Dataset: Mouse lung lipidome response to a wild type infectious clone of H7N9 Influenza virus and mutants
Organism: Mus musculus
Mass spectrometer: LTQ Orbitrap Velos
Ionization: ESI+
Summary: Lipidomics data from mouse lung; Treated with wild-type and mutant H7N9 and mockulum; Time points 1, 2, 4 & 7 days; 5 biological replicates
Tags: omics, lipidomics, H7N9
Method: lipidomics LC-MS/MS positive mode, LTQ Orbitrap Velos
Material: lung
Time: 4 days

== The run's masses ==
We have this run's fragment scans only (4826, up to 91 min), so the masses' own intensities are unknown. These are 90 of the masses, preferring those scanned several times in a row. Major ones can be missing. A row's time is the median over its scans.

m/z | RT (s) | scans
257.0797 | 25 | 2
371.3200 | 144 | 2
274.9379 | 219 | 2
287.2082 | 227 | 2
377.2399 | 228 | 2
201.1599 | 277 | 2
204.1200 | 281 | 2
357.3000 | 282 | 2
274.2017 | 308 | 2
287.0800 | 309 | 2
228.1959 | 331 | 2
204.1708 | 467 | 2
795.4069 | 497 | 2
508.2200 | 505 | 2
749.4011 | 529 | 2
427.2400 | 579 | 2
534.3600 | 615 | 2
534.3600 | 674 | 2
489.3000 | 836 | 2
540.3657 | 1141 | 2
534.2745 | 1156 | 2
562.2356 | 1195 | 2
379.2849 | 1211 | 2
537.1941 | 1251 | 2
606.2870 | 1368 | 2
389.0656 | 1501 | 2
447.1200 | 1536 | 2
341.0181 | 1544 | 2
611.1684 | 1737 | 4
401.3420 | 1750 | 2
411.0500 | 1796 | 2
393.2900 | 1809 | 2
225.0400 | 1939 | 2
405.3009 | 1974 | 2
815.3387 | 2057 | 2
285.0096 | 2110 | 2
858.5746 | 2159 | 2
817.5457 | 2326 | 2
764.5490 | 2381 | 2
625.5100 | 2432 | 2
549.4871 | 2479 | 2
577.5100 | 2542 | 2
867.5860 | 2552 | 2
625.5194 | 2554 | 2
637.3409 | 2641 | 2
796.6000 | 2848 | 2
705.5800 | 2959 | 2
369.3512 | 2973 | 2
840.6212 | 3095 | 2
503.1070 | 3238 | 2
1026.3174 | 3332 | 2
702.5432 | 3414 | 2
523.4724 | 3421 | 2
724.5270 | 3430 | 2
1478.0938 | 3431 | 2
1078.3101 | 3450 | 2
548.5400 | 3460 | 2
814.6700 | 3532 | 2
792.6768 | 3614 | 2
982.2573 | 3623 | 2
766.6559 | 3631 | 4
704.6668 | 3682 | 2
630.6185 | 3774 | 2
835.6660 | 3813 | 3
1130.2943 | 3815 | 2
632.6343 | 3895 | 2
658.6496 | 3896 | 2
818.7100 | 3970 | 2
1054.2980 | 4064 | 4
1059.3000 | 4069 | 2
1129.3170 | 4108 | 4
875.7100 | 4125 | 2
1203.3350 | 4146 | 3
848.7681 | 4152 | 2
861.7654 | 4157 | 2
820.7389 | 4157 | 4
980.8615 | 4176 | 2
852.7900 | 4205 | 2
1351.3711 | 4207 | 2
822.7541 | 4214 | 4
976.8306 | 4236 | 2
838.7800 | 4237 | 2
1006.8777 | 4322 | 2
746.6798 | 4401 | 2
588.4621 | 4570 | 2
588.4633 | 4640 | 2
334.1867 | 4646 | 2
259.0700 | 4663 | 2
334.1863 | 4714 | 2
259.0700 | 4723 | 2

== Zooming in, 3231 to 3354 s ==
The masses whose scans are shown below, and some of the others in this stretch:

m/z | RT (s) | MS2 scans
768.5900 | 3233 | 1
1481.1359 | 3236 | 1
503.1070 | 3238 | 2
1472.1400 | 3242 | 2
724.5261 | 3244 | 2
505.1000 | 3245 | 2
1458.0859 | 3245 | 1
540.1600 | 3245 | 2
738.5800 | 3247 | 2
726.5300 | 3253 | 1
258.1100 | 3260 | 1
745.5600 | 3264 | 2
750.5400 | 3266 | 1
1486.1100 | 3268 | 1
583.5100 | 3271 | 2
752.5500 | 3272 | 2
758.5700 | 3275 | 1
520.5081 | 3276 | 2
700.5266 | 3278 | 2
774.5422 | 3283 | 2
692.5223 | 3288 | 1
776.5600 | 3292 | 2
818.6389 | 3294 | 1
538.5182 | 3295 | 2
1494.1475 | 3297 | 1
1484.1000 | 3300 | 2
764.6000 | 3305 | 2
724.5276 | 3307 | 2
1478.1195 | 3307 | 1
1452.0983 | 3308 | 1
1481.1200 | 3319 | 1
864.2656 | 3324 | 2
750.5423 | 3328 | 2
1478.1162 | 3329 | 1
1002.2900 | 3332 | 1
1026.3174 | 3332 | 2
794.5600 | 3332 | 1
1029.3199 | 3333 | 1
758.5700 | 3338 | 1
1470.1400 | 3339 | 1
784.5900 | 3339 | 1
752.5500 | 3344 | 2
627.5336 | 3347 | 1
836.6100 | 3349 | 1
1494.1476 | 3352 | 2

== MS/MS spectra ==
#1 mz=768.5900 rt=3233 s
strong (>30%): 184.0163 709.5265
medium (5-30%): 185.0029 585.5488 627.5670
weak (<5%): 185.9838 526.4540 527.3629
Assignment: A weak lead: PC 36:2, C44H84NO8P, [M+H-H2O]+. A better scan would help confirm this. Estimated probability 0.65.
Annotated peaks:
m/z 184.0163 C7H7NO3P+

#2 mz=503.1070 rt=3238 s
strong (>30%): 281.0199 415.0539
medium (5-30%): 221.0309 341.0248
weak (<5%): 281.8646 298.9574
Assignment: Likely siloxane background ion. A better scan would help confirm this. Estimated probability 0.93.

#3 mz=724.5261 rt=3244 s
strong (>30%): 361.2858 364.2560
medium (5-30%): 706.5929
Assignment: Composition C41H75NO7P+; not identified further.

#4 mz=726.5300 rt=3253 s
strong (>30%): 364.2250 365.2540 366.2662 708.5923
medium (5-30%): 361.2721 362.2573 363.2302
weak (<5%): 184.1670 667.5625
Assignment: Tentative composition C41H75NO7P+. The selected precursor is its M+2 isotope peak. Estimated probability 0.73.

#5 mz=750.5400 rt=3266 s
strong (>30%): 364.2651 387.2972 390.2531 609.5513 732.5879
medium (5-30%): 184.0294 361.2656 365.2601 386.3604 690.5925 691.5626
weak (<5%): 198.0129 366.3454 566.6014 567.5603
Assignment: Tentative composition C43H77NO7P+. A better scan would help confirm this. Estimated probability 0.67.
Annotated peaks:
m/z 184.0294 C8H9O3P+•
m/z 364.2651 C25H34NO+

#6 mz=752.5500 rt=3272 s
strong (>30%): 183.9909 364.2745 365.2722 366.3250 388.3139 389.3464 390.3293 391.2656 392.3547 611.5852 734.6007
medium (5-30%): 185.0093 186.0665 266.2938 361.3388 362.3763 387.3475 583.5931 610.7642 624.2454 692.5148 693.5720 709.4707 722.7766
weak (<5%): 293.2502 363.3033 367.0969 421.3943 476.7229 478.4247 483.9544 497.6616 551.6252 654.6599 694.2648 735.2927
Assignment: Tentative composition C43H77NO7P+. The selected precursor is its M+2 isotope peak. Estimated probability 0.59.

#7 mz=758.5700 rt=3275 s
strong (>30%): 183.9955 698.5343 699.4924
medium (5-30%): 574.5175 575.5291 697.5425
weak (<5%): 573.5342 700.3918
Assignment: Composition C42H81NO8P+; not identified further. A better scan would help confirm this.

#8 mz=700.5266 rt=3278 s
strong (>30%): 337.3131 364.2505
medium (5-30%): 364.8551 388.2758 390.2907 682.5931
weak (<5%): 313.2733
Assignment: Composition C39H75NO7P+; not identified further. A better scan would help confirm this. Estimated probability 0.97.
Annotated peaks:
m/z 364.2505 C21H34NO4+

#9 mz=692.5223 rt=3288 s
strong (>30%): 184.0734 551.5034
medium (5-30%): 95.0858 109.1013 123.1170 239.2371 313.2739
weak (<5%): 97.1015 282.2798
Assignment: Composition C37H75NO8P+; not identified further. Estimated probability 1.00.
Annotated peaks:
m/z 95.0858 C7H11+
m/z 109.1013 C8H13+
m/z 123.1170 C9H15+
m/z 184.0734 C5H15NO4P+
m/z 239.2371 C16H31O+
m/z 282.2798 C18H36NO+
m/z 313.2739 C19H37O3+
m/z 551.5034 C35H67O4+ loss of C2H8NO4P

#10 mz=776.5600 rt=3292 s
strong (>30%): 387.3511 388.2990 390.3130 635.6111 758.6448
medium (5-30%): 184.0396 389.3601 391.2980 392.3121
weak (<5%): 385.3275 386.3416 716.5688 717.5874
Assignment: Likely the lipid PE 40:5 (C45H80NO8P, [M+H-H2O]+). Estimated probability 0.73.
Annotated peaks:
m/z 184.0396 C11H6NO2+
m/z 387.3511 C26H45NO+•
m/z 390.3130 C21H45NO3P+
m/z 391.2980 C21H44O4P+

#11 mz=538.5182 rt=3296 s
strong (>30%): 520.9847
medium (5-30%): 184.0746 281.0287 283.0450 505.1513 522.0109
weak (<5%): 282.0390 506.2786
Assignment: Tentative composition C34H68NO3+. A better scan would help confirm this. Much of the strong signal is not assigned to this ion.

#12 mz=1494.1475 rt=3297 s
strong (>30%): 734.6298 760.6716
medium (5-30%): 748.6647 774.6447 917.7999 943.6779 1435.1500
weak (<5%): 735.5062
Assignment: Tentative composition C80H164N2NaO16P2+. This ion alone may not settle the call. Much of the strong signal is not assigned to this ion.

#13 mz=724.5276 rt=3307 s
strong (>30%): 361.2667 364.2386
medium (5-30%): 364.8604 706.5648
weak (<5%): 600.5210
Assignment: Tentative composition C41H75NO7P+. Estimated probability 0.82.

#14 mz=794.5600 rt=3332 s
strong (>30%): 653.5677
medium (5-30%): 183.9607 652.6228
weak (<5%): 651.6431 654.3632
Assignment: Tentative composition C45H79NO8P+. The selected precursor is its M+2 isotope peak. Estimated probability 0.85.

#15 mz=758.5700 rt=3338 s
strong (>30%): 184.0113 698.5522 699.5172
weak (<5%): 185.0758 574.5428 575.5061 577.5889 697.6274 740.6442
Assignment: Composition C42H81NO8P+; not identified further. A better scan would help confirm this. Much of the strong signal is not assigned to this ion.

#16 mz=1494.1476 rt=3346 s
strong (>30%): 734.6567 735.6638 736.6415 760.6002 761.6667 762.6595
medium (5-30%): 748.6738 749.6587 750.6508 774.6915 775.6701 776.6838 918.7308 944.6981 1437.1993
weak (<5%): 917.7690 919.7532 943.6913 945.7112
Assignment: Tentative composition C80H164N2NaO16P2+. This ion alone may not settle the call. Much of the strong signal is not assigned to this ion.

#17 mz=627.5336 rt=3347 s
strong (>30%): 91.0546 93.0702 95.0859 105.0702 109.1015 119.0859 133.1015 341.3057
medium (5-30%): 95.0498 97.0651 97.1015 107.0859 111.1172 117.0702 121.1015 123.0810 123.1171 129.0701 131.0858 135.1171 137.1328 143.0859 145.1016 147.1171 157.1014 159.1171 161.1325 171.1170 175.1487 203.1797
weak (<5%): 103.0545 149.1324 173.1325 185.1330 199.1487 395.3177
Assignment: Tentative composition C41H71O4+.
Annotated peaks:
m/z 91.0546 C7H7+
m/z 93.0702 C7H9+
m/z 95.0498 C6H7O+
m/z 95.0859 C7H11+
m/z 97.0651 C6H9O+
m/z 97.1015 C7H13+
m/z 105.0702 C8H9+
m/z 107.0859 C8H11+
m/z 109.1015 C8H13+
m/z 111.1172 C8H15+
m/z 117.0702 C9H9+
m/z 119.0859 C9H11+
m/z 121.1015 C9H13+
m/z 123.0810 C8H11O+
m/z 123.1171 C9H15+
m/z 129.0701 C10H9+
m/z 131.0858 C10H11+
m/z 133.1015 C10H13+
m/z 135.1171 C10H15+
m/z 137.1328 C10H17+
m/z 143.0859 C11H11+
m/z 145.1016 C11H13+
m/z 147.1171 C11H15+
m/z 149.1324 C11H17+
m/z 157.1014 C12H13+
m/z 159.1171 C12H15+
m/z 161.1325 C12H17+
m/z 171.1170 C13H15+
m/z 175.1487 C13H19+
m/z 185.1330 C14H17+
m/z 203.1797 C15H23+
m/z 341.3057 C21H41O3+
m/z 395.3177 C24H43O4+

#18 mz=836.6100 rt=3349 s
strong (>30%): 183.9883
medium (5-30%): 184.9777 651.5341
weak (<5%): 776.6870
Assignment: Tentative composition C44H86NO13+. A better scan would help confirm this. Estimated probability 0.71.

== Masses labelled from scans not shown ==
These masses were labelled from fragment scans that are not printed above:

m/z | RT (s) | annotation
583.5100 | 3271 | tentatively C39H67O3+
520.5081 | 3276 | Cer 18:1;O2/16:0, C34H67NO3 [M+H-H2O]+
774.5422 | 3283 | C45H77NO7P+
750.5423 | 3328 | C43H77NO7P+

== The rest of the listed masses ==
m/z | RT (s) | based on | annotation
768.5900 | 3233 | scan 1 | tentatively PC 36:2, C44H84NO8P [M+H-H2O]+
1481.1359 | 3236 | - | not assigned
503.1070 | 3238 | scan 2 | probably a siloxane background ion
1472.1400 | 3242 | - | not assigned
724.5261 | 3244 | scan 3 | probably C41H75NO7P+
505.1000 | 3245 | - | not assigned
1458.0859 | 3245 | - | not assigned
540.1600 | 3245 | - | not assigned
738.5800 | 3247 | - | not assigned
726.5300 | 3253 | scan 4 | perhaps an isotope peak of C41H75NO7P+
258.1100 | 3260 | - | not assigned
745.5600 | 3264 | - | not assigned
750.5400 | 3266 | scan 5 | tentatively C43H77NO7P+
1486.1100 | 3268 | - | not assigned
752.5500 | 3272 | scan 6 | perhaps an isotope peak of C43H77NO7P+
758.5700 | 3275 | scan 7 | probably C42H81NO8P+
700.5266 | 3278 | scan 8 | probably C39H75NO7P+
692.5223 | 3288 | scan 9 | C37H75NO8P+
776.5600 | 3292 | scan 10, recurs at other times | likely PE 40:5, C45H80NO8P [M+H-H2O]+ (perhaps background, or a peak's tail)
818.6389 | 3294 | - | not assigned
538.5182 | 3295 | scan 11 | tentatively C34H68NO3+ (the spectrum may be mixed)
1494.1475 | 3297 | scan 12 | tentatively C80H164N2NaO16P2+ (the spectrum may be mixed)
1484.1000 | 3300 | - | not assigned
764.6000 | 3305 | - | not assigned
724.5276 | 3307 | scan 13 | tentatively C41H75NO7P+
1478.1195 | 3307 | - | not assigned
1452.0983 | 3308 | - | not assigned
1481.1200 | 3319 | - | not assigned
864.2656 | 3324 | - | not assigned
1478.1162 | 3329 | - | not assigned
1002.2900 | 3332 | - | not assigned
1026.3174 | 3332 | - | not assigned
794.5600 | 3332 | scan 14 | perhaps an isotope peak of C45H79NO8P+
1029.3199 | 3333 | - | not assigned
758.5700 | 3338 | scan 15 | probably C42H81NO8P+ (the spectrum may be mixed)
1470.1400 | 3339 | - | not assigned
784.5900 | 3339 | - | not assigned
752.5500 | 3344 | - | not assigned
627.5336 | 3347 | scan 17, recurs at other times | tentatively C41H71O4+ (perhaps background, or a peak's tail)
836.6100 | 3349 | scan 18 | tentatively C44H86NO13+
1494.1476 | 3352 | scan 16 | tentatively C80H164N2NaO16P2+ (the spectrum may be mixed)